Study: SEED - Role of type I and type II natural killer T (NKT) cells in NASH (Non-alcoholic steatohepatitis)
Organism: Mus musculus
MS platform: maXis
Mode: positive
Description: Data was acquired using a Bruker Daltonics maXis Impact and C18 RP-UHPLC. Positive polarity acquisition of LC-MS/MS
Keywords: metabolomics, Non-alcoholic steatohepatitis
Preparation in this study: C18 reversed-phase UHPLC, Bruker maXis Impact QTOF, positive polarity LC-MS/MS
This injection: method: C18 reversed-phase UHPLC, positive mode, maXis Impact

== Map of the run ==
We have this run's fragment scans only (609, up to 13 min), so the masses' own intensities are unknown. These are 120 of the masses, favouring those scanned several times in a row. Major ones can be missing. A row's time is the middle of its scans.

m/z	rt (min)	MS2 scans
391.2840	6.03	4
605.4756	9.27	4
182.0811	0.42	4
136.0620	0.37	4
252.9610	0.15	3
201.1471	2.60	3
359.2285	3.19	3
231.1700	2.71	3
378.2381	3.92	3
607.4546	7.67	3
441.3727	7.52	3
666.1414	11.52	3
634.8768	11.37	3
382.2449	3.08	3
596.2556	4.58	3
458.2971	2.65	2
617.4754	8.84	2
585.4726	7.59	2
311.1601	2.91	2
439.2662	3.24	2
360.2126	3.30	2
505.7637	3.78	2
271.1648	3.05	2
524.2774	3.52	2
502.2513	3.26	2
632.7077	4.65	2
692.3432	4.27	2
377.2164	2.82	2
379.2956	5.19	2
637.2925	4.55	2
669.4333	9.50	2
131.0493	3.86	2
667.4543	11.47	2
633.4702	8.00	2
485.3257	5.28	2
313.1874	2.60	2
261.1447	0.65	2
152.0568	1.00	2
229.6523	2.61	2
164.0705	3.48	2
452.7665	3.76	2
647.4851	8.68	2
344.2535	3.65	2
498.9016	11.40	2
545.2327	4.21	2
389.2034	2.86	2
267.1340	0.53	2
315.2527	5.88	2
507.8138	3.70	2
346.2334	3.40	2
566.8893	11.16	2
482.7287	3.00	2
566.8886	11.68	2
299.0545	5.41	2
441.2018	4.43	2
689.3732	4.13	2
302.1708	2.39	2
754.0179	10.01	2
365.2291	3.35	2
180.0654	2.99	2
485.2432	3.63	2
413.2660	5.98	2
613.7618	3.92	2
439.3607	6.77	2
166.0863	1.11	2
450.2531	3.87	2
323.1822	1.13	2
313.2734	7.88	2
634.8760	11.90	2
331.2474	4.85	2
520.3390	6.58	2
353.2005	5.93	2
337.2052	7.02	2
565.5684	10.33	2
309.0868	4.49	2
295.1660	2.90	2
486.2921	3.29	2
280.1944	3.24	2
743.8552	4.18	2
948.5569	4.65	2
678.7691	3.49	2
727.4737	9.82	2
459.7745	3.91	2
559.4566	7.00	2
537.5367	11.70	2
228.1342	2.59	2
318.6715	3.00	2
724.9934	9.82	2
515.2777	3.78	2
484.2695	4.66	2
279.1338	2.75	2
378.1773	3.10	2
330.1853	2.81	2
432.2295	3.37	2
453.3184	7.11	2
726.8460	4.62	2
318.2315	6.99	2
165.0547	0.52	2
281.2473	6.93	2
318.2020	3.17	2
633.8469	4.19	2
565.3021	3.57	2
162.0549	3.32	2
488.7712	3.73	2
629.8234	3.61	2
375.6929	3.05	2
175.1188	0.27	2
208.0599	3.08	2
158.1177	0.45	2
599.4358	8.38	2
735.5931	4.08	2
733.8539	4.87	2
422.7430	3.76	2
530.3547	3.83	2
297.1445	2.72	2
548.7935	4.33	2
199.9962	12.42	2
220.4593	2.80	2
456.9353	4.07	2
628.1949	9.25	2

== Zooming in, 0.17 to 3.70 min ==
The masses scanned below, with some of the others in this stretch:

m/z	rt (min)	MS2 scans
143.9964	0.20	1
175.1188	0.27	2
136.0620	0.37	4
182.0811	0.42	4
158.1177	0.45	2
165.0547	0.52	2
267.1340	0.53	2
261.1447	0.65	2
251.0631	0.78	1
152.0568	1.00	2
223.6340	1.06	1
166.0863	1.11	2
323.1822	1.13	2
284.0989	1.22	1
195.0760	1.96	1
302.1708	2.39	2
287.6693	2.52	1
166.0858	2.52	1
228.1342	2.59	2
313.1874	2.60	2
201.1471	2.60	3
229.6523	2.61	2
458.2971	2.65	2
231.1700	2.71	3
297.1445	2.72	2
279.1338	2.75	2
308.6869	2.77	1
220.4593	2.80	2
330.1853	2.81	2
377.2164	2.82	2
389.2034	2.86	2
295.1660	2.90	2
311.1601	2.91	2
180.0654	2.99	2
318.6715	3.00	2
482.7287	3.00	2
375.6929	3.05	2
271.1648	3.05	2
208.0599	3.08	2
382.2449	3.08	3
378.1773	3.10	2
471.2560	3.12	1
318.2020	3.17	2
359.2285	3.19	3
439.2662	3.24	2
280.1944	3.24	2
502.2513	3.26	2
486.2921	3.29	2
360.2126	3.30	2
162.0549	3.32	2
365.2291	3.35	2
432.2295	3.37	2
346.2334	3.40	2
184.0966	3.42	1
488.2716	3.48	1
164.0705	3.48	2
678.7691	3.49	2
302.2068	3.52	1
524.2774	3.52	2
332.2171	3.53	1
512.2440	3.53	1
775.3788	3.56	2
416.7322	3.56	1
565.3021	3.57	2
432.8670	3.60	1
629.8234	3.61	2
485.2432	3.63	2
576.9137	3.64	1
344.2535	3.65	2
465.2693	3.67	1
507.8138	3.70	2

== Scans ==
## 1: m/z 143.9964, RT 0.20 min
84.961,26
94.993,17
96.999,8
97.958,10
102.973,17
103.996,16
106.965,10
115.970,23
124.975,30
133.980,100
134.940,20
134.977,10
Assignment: Likely inorganic or metal-containing ion. Estimated probability 0.80.

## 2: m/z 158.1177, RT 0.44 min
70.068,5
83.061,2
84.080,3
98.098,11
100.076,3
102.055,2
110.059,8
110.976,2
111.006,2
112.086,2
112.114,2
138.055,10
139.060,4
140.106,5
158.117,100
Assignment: C8H16NO2+; most likely C8H15NO2 as [M+H]+. No structure assigned.

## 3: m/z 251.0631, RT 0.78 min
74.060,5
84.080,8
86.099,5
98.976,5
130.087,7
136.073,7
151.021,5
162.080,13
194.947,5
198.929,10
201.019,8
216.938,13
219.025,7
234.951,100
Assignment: Small ions: 74.060 C3H8NO+. No formula scored well. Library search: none.

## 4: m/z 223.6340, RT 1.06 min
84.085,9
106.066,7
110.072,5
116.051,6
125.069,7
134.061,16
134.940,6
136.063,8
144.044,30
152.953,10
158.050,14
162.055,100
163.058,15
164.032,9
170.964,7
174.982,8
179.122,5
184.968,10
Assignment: No formula scored well. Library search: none.

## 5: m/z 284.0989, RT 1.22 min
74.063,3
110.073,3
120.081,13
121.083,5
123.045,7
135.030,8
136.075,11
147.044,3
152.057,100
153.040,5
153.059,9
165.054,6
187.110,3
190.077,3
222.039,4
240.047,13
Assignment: C10H14N5O5+; most likely C10H13N5O5 as [M+H]+. No structure assigned. Estimated probability 0.85.
Fragment ions: 120.081 C8H10N+ | 135.030 C5H3N4O+ | 152.057 C5H6N5O+ | 153.040 C5H5N4O2+

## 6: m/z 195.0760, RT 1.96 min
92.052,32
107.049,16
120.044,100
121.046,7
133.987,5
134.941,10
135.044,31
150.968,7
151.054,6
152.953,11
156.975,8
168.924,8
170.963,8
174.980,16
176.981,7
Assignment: C9H11N2O3+; most likely C9H10N2O3 as [M+H]+. No structure assigned. This scan alone may not settle the call. Estimated probability 0.92.
Ranked candidates for C9H10N2O3 [M+H]+: 4-Aminohippuric acid, Nc1ccc(C(=O)NCC(=O)O)cc1, p=0.29 | 2-Aminohippuric acid, Nc1ccccc1C(=O)NCC(=O)O, p=0.04 | not listed, p=0.67
Fragment ions: 107.049 C7H7O+ | 120.044 C7H6NO+ | 135.044 C8H7O2+

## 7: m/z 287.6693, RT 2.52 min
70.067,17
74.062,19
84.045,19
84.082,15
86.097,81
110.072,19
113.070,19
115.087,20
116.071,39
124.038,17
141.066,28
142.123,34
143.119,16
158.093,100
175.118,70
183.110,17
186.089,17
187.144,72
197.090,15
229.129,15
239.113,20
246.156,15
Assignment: Small ions: 84.045 C4H6NO+. Possible markers: 84.045 (glutamate or glutamine fragment). No formula scored well. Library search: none.

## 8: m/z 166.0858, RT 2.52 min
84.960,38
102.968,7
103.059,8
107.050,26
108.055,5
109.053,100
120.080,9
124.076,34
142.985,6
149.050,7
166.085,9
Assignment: Ion formula probably C9H12NO2+. May be an in-source fragment. Estimated probability 0.69.
Fragment ions: 107.050 C7H7O+ | 109.053 C6H7NO+• | 120.080 C8H10N+ | 124.076 C7H10NO+ | 166.085 C9H12NO2+ (precursor)

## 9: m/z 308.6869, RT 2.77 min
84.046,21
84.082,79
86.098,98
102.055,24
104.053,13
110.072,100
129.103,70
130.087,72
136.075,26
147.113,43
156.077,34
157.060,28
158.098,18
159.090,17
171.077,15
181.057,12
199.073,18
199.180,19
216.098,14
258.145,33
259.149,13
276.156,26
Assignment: Small ions: 102.055 C4H8NO2+. No formula scored well. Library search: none.

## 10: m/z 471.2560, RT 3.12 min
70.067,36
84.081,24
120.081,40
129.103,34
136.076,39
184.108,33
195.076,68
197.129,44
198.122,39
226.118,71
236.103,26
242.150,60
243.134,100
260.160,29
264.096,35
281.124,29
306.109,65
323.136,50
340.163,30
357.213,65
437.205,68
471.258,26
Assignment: C20H35N6O7+; most likely C20H34N6O7 as [M+H]+. No structure assigned. Estimated probability 0.84.
Ranked candidates for C20H34N6O7 [M+H]+: CC(C)CC(NC(=O)C(CCC(N)=O)NC(=O)C1CCCN1C(=O)C(N)CC(N)=O)C(=O)O (in silico), p=0.12 | CCC(C)C(NC(=O)C(CCC(N)=O)NC(=O)C1CCCN1C(=O)C(N)CC(N)=O)C(=O)O (in silico), p=0.07 | not listed, p=0.81
Fragment ions: 84.081 C5H10N+ | 120.081 C8H10N+ | 136.076 C8H10NO+ | 184.108 C8H14N3O2+ | 195.076 C9H11N2O3+ | 197.129 C10H17N2O2+ | 198.122 C7H14N6O+• | 226.118 C10H16N3O3+ | 236.103 C11H14N3O3+ | 242.150 C11H20N3O3+ | 243.134 C11H19N2O4+ | 323.136 C14H19N4O5+ | 340.163 C14H22N5O5+ | 357.213 C16H29N4O5+ | 471.258 C20H35N6O7+ (precursor)

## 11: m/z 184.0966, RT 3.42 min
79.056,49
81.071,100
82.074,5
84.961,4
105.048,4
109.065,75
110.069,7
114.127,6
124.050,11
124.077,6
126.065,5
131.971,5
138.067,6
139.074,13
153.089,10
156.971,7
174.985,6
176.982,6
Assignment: Ion formula probably C9H14NO3+. Another ion of the same compound would help confirm this.

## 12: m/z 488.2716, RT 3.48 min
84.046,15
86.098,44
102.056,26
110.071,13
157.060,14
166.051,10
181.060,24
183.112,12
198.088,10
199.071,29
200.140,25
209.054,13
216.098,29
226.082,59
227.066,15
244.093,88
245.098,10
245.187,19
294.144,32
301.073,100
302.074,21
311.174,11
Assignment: C21H38N5O8+; most likely C21H37N5O8 as [M+H]+. No structure assigned. Estimated probability 0.94.
Fragment ions: 102.056 C4H8NO2+ | 110.071 C5H8N3+ | 181.060 C8H9N2O3+ | 183.112 C9H15N2O2+ | 199.071 C8H11N2O4+ | 200.140 C9H18N3O2+ | 216.098 C8H14N3O4+ | 226.082 C9H12N3O4+ | 227.066 C9H11N2O5+ | 244.093 C9H14N3O5+ | 245.187 C12H25N2O3+ | 294.144 C14H20N3O4+ | 311.174 C16H25NO5+•

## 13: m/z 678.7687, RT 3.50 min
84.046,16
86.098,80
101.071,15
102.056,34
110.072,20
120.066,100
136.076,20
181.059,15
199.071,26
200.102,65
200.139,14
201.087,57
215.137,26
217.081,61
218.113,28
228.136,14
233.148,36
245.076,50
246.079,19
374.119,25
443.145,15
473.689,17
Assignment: Small ions: 136.076 C8H10NO+, 120.066 C4H10NO3+, 110.072 C5H8N3+, 101.071 C4H9N2O+. Possible markers: 136.076 (tyrosine immonium), 110.072 (histidine immonium). No formula scored well. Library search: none.

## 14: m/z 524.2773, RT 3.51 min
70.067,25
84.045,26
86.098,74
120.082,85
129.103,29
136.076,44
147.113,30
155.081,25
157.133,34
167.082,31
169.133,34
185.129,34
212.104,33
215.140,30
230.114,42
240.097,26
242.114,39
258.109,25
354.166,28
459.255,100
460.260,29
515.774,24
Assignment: Small ions: 169.133 C9H17N2O+, 155.081 C7H11N2O2+, 147.113 C6H15N2O2+, 136.076 C8H10NO+. Possible markers: 136.076 (tyrosine immonium). No formula scored well. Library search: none.

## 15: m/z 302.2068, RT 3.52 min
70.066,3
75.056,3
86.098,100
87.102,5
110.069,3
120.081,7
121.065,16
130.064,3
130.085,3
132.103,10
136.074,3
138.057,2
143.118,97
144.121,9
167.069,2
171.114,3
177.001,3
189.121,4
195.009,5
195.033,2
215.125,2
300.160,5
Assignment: C14H28N3O4+; most likely C14H27N3O4 as [M+H]+. No structure assigned. This scan alone may not settle the call. Estimated probability 0.92.
Ranked candidates for C14H27N3O4 [M+H]+: Ala-Leu-Val, CC(C)CC(NC(=O)C(C)N)C(=O)NC(C(=O)O)C(C)C, p=0.11 | Ala-Ile-Val, CCC(C)C(NC(=O)C(C)N)C(=O)NC(C(=O)O)C(C)C, p=0.10 | Leu-Ala-Val, CC(C)CC(N)C(=O)NC(C)C(=O)NC(C(=O)O)C(C)C, p=0.03 | not listed, p=0.76
Fragment ions: 120.081 C8H10N+ | 121.065 C8H9O+ | 132.103 C6H14NO2+ | 143.118 C7H15N2O+

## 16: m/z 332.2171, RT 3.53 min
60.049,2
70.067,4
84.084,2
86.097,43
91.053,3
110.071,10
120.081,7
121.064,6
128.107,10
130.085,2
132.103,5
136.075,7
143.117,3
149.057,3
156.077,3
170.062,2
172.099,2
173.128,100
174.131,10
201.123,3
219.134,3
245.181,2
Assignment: C15H30N3O5+; most likely C15H29N3O5 as [M+H]+. No structure assigned. Estimated probability 0.94. Likely class: Carboxylic acids and derivatives.
Ranked candidates for C15H29N3O5 [M+H]+: Ser-Ile-Ile, CCC(C)C(NC(=O)C(NC(=O)C(N)CO)C(C)CC)C(=O)O, p=0.16 | Ser-Ile-Leu, CCC(C)C(NC(=O)C(N)CO)C(=O)NC(CC(C)C)C(=O)O, p=0.10 | Ser-Leu-Leu, CC(C)CC(NC(=O)C(CC(C)C)NC(=O)C(N)CO)C(=O)O, p=0.04 | Ser-Leu-Ile, CCC(C)C(NC(=O)C(CC(C)C)NC(=O)C(N)CO)C(=O)O, p=0.04 | not listed, p=0.66
Fragment ions: 86.097 C5H12N+ | 110.071 C5H8N3+ | 120.081 C8H10N+ | 121.064 C8H9O+ | 128.107 C7H14NO+ | 136.075 C8H10NO+ | 173.128 C8H17N2O2+

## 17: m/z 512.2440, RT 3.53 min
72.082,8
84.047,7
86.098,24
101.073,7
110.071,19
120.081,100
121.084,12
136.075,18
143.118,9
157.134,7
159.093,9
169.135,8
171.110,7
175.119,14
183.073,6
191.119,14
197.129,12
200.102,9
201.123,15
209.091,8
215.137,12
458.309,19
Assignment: Small ions: 157.134 C8H17N2O+, 143.118 C7H15N2O+, 120.081 C8H10N+, 110.071 C5H8N3+. Possible markers: 120.081 (phenylalanine immonium), 110.071 (histidine immonium). No formula scored well. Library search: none.

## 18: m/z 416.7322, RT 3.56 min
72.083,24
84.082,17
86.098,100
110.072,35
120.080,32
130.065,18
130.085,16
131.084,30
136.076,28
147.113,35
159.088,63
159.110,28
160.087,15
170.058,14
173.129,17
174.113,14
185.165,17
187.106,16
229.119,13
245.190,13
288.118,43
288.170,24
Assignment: Small ions: 174.113 C8H16NO3+, 147.113 C6H15N2O2+, 136.076 C8H10NO+, 130.065 C9H8N+. Possible markers: 136.076 (tyrosine immonium), 130.065 (indole methylene). No formula scored well. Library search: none.

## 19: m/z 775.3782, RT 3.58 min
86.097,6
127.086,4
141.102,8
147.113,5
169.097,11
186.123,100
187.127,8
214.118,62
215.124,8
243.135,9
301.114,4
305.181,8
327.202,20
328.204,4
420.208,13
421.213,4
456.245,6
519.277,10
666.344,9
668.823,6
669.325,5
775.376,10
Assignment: Small ions: 169.097 C8H13N2O2+, 141.102 C7H13N2O+. No formula scored well. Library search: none.

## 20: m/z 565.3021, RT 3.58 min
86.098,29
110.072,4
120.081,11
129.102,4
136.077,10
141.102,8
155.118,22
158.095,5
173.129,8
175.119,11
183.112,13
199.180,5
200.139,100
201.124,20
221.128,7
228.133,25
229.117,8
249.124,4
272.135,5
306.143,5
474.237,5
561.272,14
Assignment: Small ions: 173.129 C8H17N2O2+, 155.118 C8H15N2O+, 141.102 C7H13N2O+, 120.081 C8H10N+. No formula scored well. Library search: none.

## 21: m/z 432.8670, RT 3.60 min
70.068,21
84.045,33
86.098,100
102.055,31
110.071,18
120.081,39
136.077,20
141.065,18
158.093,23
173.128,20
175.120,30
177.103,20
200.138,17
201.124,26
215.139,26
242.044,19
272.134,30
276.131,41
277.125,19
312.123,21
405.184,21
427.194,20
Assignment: Small ions: 120.081 C8H10N+, 110.071 C5H8N3+, 102.055 C4H8NO2+. Possible markers: 120.081 (phenylalanine immonium), 110.071 (histidine immonium). No formula scored well. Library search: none.

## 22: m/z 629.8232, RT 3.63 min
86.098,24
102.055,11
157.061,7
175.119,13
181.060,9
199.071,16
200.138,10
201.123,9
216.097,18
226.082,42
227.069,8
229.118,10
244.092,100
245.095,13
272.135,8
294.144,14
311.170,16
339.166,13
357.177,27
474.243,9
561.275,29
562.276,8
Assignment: Small ions: 157.061 C6H9N2O3+, 102.055 C4H8NO2+. No formula scored well. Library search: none.

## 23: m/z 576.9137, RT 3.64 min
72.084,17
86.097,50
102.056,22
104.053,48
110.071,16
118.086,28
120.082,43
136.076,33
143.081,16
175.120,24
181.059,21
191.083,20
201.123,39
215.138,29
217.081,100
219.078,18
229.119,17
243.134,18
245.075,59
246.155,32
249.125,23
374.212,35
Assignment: Small ions: 136.076 C8H10NO+, 118.086 C5H12NO2+, 110.071 C5H8N3+, 102.056 C4H8NO2+. Possible markers: 136.076 (tyrosine immonium), 110.071 (histidine immonium). No formula scored well. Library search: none.

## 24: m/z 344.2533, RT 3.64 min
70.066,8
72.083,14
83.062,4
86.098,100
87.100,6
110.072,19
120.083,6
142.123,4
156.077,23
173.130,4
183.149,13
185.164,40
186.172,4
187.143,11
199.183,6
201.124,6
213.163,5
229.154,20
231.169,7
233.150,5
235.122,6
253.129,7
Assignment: C17H34N3O4+; most likely C17H33N3O4 as [M+H]+. No structure assigned. This scan alone may not settle the call. Estimated probability 0.87.
Fragment ions: 110.072 C5H8N3+ | 142.123 C8H16NO+ | 156.077 C6H10N3O2+ | 173.130 C8H17N2O2+ | 183.149 C10H19N2O+ | 185.164 C10H21N2O+ | 187.143 C9H19N2O2+ | 201.124 C9H17N2O3+ | 229.154 C11H21N2O3+ | 233.150 C10H21N2O4+

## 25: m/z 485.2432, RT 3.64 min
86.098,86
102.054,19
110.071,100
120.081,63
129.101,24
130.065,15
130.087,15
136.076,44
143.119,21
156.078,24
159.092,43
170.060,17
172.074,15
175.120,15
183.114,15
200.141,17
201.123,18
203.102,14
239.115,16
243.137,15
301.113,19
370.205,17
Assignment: Small ions: 159.092 C10H11N2+, 130.087 C6H12NO2+, 130.065 C9H8N+, 120.081 C8H10N+, 110.071 C5H8N3+. Possible markers: 159.092 (tryptophan immonium), 120.081 (phenylalanine immonium), 110.071 (histidine immonium). No formula scored well. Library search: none.

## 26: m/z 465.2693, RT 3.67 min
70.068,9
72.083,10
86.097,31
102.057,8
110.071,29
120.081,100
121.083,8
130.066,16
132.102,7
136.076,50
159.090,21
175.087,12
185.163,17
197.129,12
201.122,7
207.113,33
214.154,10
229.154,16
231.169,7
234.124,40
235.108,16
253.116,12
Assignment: Small ions: 136.076 C8H10NO+, 120.081 C8H10N+, 110.071 C5H8N3+. Possible markers: 136.076 (tyrosine immonium), 120.081 (phenylalanine immonium), 110.071 (histidine immonium). No formula scored well. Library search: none.

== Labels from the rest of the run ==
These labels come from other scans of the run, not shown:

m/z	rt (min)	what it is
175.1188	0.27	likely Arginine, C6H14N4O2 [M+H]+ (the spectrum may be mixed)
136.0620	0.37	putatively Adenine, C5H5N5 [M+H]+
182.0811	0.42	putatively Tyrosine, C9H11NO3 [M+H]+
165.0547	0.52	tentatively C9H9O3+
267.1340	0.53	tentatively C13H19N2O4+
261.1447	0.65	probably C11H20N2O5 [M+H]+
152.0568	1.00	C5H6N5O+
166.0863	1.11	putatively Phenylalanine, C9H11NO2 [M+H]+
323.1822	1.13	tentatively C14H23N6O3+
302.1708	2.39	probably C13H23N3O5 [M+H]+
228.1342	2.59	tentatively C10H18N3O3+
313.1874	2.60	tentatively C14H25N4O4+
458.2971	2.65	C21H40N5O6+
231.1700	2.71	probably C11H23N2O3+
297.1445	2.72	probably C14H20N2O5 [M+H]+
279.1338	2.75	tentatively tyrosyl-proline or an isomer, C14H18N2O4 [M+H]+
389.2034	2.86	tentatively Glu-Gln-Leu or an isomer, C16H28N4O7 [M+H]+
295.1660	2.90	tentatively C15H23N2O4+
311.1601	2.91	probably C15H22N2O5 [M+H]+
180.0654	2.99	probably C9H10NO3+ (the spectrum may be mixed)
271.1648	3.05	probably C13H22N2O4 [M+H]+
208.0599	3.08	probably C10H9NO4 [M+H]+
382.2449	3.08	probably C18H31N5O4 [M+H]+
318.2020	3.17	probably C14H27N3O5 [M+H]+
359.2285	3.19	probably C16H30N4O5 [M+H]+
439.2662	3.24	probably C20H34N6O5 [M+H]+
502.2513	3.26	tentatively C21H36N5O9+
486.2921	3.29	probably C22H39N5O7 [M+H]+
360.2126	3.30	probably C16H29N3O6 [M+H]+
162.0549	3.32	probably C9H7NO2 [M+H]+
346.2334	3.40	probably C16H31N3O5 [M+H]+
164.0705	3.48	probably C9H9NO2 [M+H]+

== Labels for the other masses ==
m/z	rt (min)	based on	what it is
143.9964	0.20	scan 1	probably an inorganic or metal-containing ion
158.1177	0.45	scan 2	probably C8H15NO2 [M+H]+
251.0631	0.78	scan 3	unassigned
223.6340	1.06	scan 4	unassigned
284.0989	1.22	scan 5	probably C10H13N5O5 [M+H]+
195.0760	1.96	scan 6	probably C9H10N2O3 [M+H]+
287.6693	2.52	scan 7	unassigned
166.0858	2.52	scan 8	tentatively C9H12NO2+
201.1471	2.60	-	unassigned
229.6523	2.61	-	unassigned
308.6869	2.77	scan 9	unassigned
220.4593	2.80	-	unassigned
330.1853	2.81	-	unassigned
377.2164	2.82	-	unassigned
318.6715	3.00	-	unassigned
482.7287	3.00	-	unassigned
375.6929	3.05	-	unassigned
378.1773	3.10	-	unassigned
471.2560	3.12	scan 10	probably C20H34N6O7 [M+H]+
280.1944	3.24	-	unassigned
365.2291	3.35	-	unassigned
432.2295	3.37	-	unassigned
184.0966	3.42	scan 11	tentatively C9H14NO3+
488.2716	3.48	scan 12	probably C21H37N5O8 [M+H]+
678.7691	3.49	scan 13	unassigned
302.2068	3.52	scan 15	probably C14H27N3O4 [M+H]+
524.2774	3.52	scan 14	unassigned
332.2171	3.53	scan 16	probably C15H29N3O5 [M+H]+
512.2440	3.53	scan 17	unassigned
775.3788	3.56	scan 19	unassigned
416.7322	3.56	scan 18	unassigned
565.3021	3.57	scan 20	unassigned
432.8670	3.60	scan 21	unassigned
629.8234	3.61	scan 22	unassigned
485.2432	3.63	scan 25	unassigned
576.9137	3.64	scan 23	unassigned
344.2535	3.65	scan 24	probably C17H33N3O4 [M+H]+
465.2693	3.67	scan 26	unassigned
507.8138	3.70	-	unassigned